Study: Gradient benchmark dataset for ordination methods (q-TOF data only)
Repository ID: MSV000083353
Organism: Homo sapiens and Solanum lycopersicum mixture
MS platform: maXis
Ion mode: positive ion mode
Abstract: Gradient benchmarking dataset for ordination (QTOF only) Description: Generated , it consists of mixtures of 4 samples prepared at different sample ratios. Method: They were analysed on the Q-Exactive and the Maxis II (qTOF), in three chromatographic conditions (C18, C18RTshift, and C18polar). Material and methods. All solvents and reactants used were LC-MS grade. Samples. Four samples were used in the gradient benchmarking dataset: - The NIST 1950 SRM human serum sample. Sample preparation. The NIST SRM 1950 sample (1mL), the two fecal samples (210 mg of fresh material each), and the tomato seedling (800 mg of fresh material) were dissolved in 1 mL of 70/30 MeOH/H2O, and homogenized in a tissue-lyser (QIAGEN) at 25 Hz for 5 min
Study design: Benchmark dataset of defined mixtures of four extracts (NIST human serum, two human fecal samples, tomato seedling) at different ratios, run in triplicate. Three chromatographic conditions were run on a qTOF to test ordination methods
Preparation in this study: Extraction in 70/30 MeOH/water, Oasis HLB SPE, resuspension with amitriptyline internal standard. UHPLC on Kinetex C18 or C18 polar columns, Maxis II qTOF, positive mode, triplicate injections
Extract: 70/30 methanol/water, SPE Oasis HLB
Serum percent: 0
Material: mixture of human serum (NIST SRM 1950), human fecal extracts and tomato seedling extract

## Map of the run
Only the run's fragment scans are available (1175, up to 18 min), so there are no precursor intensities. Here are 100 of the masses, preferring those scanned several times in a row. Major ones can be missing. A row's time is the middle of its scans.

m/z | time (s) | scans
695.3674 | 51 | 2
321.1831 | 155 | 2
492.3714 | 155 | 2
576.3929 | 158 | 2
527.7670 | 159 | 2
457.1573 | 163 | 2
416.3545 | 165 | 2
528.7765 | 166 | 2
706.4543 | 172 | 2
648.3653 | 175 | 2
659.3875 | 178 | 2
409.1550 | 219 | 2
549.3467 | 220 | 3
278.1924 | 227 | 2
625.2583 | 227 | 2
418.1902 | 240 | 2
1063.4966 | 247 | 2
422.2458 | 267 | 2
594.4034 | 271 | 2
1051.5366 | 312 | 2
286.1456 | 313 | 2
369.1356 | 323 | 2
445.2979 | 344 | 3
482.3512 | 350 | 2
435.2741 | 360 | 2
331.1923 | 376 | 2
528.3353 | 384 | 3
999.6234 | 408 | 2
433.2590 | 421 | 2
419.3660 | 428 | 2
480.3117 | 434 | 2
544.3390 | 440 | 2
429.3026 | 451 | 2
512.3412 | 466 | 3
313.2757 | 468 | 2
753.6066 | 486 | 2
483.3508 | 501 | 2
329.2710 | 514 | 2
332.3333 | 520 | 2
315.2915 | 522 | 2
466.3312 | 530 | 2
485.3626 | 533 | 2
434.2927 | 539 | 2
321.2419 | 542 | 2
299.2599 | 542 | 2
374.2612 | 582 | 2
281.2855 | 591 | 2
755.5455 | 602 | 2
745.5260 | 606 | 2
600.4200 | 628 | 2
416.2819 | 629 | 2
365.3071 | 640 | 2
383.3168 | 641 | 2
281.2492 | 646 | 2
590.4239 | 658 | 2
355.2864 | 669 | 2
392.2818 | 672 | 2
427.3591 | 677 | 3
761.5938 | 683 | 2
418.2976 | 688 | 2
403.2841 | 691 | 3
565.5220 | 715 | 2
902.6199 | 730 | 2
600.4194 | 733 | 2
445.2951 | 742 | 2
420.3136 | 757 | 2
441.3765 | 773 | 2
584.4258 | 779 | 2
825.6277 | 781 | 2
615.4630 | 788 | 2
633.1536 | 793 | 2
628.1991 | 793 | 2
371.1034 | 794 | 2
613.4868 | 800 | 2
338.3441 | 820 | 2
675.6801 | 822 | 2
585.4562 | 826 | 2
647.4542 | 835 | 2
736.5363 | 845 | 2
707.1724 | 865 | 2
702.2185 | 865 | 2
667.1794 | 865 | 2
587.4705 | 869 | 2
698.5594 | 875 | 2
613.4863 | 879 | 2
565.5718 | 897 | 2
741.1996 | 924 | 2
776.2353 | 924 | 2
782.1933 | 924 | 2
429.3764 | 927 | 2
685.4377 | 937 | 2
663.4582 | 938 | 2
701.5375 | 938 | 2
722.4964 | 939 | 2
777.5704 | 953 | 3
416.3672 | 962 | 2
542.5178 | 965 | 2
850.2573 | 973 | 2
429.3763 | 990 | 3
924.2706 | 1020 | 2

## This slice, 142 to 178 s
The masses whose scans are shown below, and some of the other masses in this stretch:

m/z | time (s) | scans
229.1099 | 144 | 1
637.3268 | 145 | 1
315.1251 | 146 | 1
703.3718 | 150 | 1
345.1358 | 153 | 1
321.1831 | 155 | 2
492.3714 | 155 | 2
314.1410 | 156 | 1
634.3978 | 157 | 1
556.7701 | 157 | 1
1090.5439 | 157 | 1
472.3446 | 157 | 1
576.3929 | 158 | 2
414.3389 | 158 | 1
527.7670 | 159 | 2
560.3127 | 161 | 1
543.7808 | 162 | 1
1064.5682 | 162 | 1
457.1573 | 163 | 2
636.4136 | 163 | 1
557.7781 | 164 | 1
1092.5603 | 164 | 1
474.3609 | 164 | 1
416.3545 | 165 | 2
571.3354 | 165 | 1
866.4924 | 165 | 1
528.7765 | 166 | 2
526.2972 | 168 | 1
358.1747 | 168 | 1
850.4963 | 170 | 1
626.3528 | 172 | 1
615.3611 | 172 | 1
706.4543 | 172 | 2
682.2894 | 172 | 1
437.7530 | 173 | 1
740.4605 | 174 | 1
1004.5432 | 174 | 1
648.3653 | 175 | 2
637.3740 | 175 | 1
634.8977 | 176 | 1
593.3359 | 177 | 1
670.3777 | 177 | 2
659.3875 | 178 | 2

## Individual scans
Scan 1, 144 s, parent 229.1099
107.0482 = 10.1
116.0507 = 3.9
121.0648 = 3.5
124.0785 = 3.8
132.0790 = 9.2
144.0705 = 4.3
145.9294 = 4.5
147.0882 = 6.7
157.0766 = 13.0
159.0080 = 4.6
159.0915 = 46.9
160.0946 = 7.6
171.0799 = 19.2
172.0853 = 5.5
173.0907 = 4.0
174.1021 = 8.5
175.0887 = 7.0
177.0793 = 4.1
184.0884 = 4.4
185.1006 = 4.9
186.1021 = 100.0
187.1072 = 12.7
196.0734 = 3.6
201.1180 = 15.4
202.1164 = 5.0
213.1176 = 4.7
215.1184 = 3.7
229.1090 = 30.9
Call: Best ion formula, uncertain: C12H13N4O+. The call may need more than this one scan.
Fragment ions: m/z 107.0482 C5H5N3+•; m/z 157.0766 C10H9N2+; m/z 159.0915 C10H11N2+; m/z 174.1021 C10H12N3+; m/z 186.1021 C11H12N3+; m/z 229.1090 C12H13N4O+ (precursor)

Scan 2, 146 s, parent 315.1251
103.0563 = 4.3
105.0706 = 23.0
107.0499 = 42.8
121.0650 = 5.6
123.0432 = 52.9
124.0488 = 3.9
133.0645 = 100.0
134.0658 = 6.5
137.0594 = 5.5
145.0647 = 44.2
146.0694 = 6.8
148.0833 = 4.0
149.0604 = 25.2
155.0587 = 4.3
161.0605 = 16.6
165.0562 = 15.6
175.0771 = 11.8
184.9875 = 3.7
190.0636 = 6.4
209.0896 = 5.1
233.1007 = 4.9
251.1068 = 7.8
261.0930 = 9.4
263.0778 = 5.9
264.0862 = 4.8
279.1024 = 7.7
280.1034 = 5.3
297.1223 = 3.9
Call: Ion C18H19O5+, likely [M+H]+ of C18H18O5; structure open.
Fragment ions: m/z 105.0706 C8H9+; m/z 107.0499 C7H7O+; m/z 121.0650 C8H9O+; m/z 123.0432 C7H7O2+; m/z 133.0645 C9H9O+; m/z 137.0594 C8H9O2+; m/z 145.0647 C10H9O+; m/z 149.0604 C9H9O2+; m/z 161.0605 C10H9O2+; m/z 251.1068 C17H15O2+; m/z 279.1024 C18H15O3+
Chance of each structure for C18H18O5 [M+H]+: 5-Hydroxyenterolactone, O=C1OCC(Cc2cccc(O)c2)C1Cc1cc(O)cc(O)c1: 0.26; 4'-Hydroxyenterolactone, O=C1OCC(Cc2ccc(O)c(O)c2)C1Cc1cccc(O)c1: 0.10; 4-Hydroxyenterolactone, O=C1OCC(Cc2cccc(O)c2)C1Cc1ccc(O)c(O)c1: 0.08; 6'-Hydroxyenterolactone, O=C1OCC(Cc2cc(O)ccc2O)C1Cc1cccc(O)c1: 0.04; 6-Hydroxyenterolactone, O=C1OCC(Cc2cccc(O)c2)C1Cc1cc(O)ccc1O: 0.04; something else: 0.48

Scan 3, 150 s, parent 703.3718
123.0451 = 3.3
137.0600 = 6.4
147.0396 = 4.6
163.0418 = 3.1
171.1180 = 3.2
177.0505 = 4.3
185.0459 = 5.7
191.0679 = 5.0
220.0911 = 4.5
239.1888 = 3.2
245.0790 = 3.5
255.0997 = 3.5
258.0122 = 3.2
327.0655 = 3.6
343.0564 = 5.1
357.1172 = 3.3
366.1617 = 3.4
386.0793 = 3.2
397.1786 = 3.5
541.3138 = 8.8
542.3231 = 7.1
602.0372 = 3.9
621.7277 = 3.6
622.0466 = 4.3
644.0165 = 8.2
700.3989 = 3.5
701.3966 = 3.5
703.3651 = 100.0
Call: Best ion formula, uncertain: C36H56NaO12+.

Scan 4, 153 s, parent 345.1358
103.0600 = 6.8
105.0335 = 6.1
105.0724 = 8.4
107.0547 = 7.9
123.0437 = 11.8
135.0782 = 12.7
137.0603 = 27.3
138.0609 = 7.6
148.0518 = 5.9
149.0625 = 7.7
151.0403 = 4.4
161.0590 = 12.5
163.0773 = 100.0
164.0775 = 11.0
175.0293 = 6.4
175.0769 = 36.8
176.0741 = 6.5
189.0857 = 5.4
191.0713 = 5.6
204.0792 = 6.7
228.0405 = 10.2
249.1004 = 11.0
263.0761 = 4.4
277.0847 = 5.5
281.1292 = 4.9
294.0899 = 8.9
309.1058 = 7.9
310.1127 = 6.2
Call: Ion C19H21O6+, likely [M+H]+ of C19H20O6; structure open. Some main peaks are unassigned, so the spectrum may be mixed.

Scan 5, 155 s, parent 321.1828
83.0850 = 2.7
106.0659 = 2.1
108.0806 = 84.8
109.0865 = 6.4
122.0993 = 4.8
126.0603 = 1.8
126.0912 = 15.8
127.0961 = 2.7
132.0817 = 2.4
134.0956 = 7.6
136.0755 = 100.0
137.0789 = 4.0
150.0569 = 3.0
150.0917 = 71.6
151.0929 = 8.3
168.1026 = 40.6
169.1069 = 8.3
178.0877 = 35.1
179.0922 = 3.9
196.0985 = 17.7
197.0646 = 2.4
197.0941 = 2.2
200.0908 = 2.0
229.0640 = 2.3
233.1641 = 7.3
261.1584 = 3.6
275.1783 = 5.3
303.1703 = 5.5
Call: Ion C17H25N2O4+, likely [M+H]+ of C17H24N2O4; structure open.
Fragment ions: m/z 108.0806 C7H10N+; m/z 126.0912 C7H12NO+; m/z 134.0956 C9H12N+; m/z 136.0755 C8H10NO+; m/z 150.0917 C9H12NO+; m/z 168.1026 C9H14NO2+; m/z 233.1641 C14H21N2O+; m/z 303.1703 C17H23N2O3+

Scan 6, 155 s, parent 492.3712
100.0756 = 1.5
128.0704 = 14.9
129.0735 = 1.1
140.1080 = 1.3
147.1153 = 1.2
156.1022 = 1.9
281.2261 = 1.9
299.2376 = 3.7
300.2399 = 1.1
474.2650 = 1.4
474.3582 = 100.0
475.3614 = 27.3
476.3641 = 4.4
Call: Ion C29H50NO5+, likely [M+H]+ of C29H49NO5; structure open.
Fragment ions: m/z 128.0704 C6H10NO2+; m/z 474.3582 C29H48NO4+

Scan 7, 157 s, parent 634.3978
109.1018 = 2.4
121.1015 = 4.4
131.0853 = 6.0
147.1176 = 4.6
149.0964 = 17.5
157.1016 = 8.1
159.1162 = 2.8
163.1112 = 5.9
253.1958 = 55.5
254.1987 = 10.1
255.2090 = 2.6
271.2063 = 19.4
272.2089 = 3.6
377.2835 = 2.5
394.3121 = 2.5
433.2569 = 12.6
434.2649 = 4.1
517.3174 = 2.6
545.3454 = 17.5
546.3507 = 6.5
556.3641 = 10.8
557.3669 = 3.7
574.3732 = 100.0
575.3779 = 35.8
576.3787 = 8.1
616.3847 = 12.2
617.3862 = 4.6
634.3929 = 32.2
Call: Ion C35H56NO9+, likely [M+H]+ of C35H55NO9; structure open.
Fragment ions: m/z 121.1015 C9H13+; m/z 131.0853 C10H11+; m/z 147.1176 C11H15+; m/z 149.0964 C10H13O+; m/z 157.1016 C12H13+; m/z 163.1112 C11H15O+; m/z 253.1958 C19H25+; m/z 271.2063 C19H27O+; m/z 433.2569 C25H37O6+; m/z 545.3454 C32H49O7+; m/z 556.3641 C33H50NO6+; m/z 574.3732 C33H52NO7+; m/z 616.3847 C35H54NO8+; m/z 634.3929 C35H56NO9+ (precursor)
Chance of each structure for C35H55NO9 [M+H]+: CC(=O)OC1CC(C)CNC12OC1CC3C4CC=C5CC(OC6OC(CO)C(O)C(O)C6O)CCC5(C)C4CCC3(C)C1C2C (in silico): 0.19; something else: 0.81

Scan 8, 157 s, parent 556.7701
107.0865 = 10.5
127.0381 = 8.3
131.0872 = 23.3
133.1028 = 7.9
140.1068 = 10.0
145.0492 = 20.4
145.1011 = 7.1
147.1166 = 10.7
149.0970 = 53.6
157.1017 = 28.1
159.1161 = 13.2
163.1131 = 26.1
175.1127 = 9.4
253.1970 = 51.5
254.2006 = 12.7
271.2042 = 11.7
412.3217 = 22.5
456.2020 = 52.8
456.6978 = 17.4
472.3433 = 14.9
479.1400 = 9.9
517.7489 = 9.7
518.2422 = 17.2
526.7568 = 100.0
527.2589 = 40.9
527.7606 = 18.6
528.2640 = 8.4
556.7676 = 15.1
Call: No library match. Formula: undetermined. Mass differences fit CH2O to 526.7568. By mass alone: 159.1161 C12H15+, 157.1017 C12H13+, 149.0970 C10H13O+, 147.1166 C11H15+, 145.1011 C11H13+, 107.0865 C8H11+.

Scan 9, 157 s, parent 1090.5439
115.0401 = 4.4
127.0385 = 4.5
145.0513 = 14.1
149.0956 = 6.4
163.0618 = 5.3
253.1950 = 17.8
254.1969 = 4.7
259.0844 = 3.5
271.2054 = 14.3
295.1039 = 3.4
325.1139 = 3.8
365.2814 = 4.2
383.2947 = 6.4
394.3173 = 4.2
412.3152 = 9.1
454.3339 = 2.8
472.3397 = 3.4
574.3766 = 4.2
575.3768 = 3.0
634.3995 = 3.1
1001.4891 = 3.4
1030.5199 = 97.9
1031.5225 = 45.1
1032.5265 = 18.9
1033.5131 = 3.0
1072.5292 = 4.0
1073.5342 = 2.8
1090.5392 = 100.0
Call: Ion C52H84NO23+, likely [M+H]+ of C52H83NO23; structure open.
Fragment ions: m/z 115.0401 C5H7O3+; m/z 127.0385 C6H7O3+; m/z 149.0956 C10H13O+; m/z 253.1950 C19H25+; m/z 271.2054 C19H27O+; m/z 383.2947 C26H39O2+; m/z 394.3173 C20H44NO6+; m/z 1030.5199 C50H80NO21+; m/z 1072.5292 C52H82NO22+; m/z 1090.5392 C52H84NO23+ (precursor)
Chance of each structure for C52H83NO23 [M+H]+: CC(=O)OC1CC(C)CNC12OC1CC3C4CC=C5CC(OC6OC(CO)C(OC7OC(CO)C(O)C(OC8OCC(O)C(O)C8O)C7OC7OC(CO)C(O)C(O)C7O)C(O)C6O)CCC5(C)C4CCC3(C)C1C2C (in silico): 0.20; something else: 0.80

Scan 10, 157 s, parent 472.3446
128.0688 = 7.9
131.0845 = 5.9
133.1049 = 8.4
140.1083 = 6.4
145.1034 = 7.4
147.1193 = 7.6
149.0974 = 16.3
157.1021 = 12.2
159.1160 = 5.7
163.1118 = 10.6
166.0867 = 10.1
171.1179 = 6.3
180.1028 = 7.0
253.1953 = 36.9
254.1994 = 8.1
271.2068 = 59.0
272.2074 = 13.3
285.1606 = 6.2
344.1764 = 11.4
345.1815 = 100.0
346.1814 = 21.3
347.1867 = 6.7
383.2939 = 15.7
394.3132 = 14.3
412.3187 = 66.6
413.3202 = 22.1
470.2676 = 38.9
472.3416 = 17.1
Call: The ion is C29H46NO4+. A better scan would help confirm this.

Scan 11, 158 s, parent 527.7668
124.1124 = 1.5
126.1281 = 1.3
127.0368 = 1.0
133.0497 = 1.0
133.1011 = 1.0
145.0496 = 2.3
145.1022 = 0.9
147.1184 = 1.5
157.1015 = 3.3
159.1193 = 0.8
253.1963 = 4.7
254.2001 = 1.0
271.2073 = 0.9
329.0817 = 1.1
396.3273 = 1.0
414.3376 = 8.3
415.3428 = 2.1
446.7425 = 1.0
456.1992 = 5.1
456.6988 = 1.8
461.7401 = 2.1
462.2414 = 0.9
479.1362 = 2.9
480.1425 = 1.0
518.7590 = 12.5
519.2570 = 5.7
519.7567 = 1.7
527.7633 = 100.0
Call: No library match. Formula: undetermined. By mass alone: 157.1015 C12H13+, 145.1022 C11H13+, 133.1011 C10H13+, 126.1281 C8H16N+, 124.1124 C8H14N+.

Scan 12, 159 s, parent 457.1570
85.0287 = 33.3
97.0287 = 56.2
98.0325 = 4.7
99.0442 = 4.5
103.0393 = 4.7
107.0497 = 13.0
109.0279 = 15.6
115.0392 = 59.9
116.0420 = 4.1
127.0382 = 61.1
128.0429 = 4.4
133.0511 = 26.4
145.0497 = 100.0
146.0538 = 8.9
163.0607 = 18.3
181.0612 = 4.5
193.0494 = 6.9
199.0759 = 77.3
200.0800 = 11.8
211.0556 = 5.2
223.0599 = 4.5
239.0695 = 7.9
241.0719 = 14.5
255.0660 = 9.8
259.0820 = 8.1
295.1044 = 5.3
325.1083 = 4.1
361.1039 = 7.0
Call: The ion is C17H29O14+.
Fragment ions: m/z 85.0287 C4H5O2+; m/z 97.0287 C5H5O2+; m/z 99.0442 C5H7O2+; m/z 103.0393 C4H7O3+; m/z 107.0497 C7H7O+; m/z 109.0279 C6H5O2+; m/z 115.0392 C5H7O3+; m/z 127.0382 C6H7O3+; m/z 145.0497 C6H9O4+; m/z 163.0607 C6H11O5+; m/z 193.0494 C10H9O4+; m/z 199.0759 C13H11O2+; m/z 223.0599 C11H11O5+; m/z 239.0695 C15H11O3+; m/z 241.0719 C11H13O6+; m/z 259.0820 C11H15O7+

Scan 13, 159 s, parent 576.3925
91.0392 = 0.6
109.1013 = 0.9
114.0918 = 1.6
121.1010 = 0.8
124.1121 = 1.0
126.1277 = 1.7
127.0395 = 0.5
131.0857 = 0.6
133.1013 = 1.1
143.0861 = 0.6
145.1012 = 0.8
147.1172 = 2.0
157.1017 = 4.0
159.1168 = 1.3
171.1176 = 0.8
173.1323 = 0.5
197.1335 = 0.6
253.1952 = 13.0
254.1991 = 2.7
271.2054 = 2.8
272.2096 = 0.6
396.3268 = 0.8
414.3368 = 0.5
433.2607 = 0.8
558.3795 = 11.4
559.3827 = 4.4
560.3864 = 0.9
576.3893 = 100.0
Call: [M+H]+ of C33H53NO7; a weak lead is 3beta-{O-glucopyranosyloxy}-22alphaN-spirosol-5-ene, CC1CCC2(NC1)OC1CC3C4CC=C5CC(OC6OC(CO)C(O)C(O)C6O)CCC5(C)C4CCC3(C)C1C2C or something close to it.
Fragment ions: m/z 91.0392 C3H7O3+; m/z 109.1013 C8H13+; m/z 114.0918 C6H12NO+; m/z 121.1010 C9H13+; m/z 124.1121 C8H14N+; m/z 126.1277 C8H16N+; m/z 127.0395 C6H7O3+; m/z 131.0857 C10H11+; m/z 133.1013 C10H13+; m/z 143.0861 C11H11+; m/z 145.1012 C11H13+; m/z 147.1172 C11H15+; m/z 157.1017 C12H13+; m/z 159.1168 C12H15+; m/z 171.1176 C13H15+; m/z 173.1323 C13H17+; m/z 197.1335 C15H17+; m/z 253.1952 C19H25+; m/z 271.2054 C19H27O+; m/z 396.3268 C27H42NO+; m/z 414.3368 C27H44NO2+; m/z 433.2607 C25H37O6+; m/z 558.3795 C33H52NO6+; m/z 576.3893 C33H54NO7+ (precursor)

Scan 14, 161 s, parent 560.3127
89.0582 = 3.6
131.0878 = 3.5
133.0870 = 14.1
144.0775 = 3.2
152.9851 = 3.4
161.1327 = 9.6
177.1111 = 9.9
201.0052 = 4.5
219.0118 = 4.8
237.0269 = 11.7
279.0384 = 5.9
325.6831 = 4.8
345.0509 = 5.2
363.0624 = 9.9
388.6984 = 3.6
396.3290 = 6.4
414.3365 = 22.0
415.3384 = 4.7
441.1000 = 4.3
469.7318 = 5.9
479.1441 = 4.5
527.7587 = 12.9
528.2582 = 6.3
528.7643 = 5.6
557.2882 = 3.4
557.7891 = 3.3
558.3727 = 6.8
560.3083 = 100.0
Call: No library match. Formula: undetermined. By mass alone: 161.1327 C12H17+.

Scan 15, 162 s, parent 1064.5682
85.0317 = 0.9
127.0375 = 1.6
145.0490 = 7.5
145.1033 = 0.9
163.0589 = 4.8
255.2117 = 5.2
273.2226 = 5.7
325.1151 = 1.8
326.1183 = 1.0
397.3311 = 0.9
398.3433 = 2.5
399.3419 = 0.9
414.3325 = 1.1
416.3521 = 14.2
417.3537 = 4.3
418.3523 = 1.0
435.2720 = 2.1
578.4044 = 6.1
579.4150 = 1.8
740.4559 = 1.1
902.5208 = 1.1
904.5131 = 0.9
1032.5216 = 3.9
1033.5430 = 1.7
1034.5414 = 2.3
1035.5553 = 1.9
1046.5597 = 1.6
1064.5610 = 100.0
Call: Level 4: C51H86NO22+.
Fragment ions: m/z 145.0490 C6H9O4+; m/z 255.2117 C19H27+; m/z 273.2226 C19H29O+; m/z 326.1183 C22H16NO2+; m/z 397.3311 C24H45O4+; m/z 398.3433 C27H44NO+; m/z 416.3521 C27H46NO2+; m/z 418.3523 C23H48NO5+; m/z 904.5131 C41H78NO20+; m/z 1033.5430 C50H83NO21+•; m/z 1046.5597 C51H84NO21+; m/z 1064.5610 C51H86NO22+ (precursor)

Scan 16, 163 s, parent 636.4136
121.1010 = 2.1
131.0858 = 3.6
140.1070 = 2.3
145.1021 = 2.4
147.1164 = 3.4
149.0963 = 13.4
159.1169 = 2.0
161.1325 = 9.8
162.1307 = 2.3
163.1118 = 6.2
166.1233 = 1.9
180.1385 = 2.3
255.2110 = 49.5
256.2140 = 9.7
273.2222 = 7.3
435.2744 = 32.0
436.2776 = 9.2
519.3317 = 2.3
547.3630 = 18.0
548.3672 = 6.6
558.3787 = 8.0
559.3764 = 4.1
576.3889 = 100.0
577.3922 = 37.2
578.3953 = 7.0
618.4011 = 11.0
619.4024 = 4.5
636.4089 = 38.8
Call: Ion C35H58NO9+, likely [M+H]+ of C35H57NO9; structure open.
Fragment ions: m/z 149.0963 C10H13O+; m/z 161.1325 C12H17+; m/z 163.1118 C11H15O+; m/z 255.2110 C19H27+; m/z 273.2222 C19H29O+; m/z 435.2744 C25H39O6+; m/z 547.3630 C32H51O7+; m/z 558.3787 C33H52NO6+; m/z 576.3889 C33H54NO7+; m/z 618.4011 C35H56NO8+; m/z 636.4089 C35H58NO9+ (precursor)
Chance of each structure for C35H57NO9 [M+H]+: CC(=O)OC1CC(C)CNC12OC1CC3C4CCC5CC(OC6OC(CO)C(O)C(O)C6O)CCC5(C)C4CCC3(C)C1C2C (in silico): 0.19; something else: 0.81

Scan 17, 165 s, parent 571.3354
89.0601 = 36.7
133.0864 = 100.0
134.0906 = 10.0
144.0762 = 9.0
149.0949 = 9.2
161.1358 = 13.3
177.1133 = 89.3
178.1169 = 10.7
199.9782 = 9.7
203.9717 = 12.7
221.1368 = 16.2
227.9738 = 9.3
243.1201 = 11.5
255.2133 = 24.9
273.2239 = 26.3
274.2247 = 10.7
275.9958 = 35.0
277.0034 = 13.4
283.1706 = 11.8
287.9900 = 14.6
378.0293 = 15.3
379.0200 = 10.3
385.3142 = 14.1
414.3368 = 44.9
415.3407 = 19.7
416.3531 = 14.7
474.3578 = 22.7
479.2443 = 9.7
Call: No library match. Formula: undetermined. By mass alone: 144.0762 C5H10N3O2+, 133.0864 C6H13O3+, 89.0601 C4H9O2+. Commonly read as 133.0864 (polyethylene glycol unit), 89.0601 (polyethylene glycol unit), though other structures fit.

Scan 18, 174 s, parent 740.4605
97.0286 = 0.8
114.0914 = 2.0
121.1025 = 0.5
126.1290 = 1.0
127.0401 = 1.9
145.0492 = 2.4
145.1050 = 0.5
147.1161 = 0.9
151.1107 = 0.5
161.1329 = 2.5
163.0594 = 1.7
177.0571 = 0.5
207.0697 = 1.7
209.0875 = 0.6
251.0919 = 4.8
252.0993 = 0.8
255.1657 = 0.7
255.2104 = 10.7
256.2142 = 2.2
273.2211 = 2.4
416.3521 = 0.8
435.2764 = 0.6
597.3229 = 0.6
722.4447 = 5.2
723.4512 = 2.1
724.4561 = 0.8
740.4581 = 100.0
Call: Ion C39H66NO12+, likely [M+H]+ of C39H65NO12; structure open.
Fragment ions: m/z 97.0286 C5H5O2+; m/z 114.0914 C6H12NO+; m/z 127.0401 C6H7O3+; m/z 145.0492 C6H9O4+; m/z 147.1161 C11H15+; m/z 161.1329 C12H17+; m/z 163.0594 C6H11O5+; m/z 251.0919 C13H15O5+; m/z 255.2104 C19H27+; m/z 273.2211 C19H29O+; m/z 416.3521 C27H46NO2+; m/z 435.2764 C25H39O6+; m/z 722.4447 C39H64NO11+; m/z 740.4581 C39H66NO12+ (precursor)

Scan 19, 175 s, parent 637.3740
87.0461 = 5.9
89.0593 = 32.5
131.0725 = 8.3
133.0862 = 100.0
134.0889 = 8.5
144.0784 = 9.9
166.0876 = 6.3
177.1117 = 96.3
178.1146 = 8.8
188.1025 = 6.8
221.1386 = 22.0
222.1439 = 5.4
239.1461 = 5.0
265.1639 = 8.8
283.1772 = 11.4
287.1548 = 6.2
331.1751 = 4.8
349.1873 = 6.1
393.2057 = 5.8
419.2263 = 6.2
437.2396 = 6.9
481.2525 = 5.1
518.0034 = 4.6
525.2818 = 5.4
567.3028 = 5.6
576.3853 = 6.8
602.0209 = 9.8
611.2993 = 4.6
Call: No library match. Formula: undetermined. By mass alone: 133.0862 C6H13O3+, 89.0593 C4H9O2+. Commonly read as 133.0862 (polyethylene glycol unit), 89.0593 (polyethylene glycol unit), though other structures fit.

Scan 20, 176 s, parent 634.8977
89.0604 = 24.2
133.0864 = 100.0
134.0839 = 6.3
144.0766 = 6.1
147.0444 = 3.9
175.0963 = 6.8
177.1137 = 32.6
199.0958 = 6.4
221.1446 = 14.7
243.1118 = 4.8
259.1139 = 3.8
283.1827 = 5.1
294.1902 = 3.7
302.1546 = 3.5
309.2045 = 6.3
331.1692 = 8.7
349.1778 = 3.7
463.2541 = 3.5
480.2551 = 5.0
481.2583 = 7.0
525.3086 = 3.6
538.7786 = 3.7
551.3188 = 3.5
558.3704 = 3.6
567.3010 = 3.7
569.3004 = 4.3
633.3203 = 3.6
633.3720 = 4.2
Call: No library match. Formula: undetermined. By mass alone: 144.0766 C5H10N3O2+, 133.0864 C6H13O3+, 89.0604 C4H9O2+. Commonly read as 133.0864 (polyethylene glycol unit), 89.0604 (polyethylene glycol unit), though other structures fit.

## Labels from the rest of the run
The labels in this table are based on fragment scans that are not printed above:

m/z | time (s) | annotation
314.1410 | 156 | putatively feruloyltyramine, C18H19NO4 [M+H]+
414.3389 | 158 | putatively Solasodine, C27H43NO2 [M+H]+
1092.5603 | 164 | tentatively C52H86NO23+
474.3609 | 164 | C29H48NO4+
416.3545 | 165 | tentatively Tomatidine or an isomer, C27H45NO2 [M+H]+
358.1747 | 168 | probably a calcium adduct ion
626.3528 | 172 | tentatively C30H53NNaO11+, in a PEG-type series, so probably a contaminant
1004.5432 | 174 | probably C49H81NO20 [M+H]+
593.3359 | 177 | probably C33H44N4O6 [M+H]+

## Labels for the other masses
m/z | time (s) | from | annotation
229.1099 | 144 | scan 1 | tentatively C12H13N4O+
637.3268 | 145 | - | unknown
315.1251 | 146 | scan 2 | probably C18H18O5 [M+H]+
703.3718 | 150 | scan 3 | tentatively C36H56NaO12+
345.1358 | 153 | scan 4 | probably C19H20O6 [M+H]+ (the spectrum may be mixed)
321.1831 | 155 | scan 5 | probably C17H24N2O4 [M+H]+
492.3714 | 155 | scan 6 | probably C29H49NO5 [M+H]+
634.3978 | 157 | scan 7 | probably C35H55NO9 [M+H]+
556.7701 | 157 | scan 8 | unknown
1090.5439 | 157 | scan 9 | probably C52H83NO23 [M+H]+
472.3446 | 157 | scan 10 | probably C29H46NO4+
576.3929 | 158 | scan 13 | tentatively 3beta-{O-glucopyranosyloxy}-22alphaN-spirosol-5-ene or an isomer, C33H53NO7 [M+H]+
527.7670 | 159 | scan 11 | unknown
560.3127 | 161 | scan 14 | unknown
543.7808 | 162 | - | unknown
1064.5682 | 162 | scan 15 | C51H86NO22+
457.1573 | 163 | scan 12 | C17H29O14+
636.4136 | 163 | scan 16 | probably C35H57NO9 [M+H]+
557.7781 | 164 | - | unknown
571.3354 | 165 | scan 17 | unknown
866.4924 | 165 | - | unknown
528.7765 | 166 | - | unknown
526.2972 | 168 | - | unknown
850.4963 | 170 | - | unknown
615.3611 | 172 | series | likely an ethoxylated polymer, one of a series with steps of C2H4O
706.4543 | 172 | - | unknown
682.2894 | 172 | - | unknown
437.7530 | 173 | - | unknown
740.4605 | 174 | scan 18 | probably C39H65NO12 [M+H]+
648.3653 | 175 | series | likely an ethoxylated polymer, one of a series with steps of C2H4O
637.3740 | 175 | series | likely an ethoxylated polymer, one of a series with steps of C2H4O
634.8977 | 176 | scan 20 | unknown
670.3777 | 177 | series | likely an ethoxylated polymer, one of a series with steps of C2H4O
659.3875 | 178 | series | likely an ethoxylated polymer, one of a series with steps of C2H4O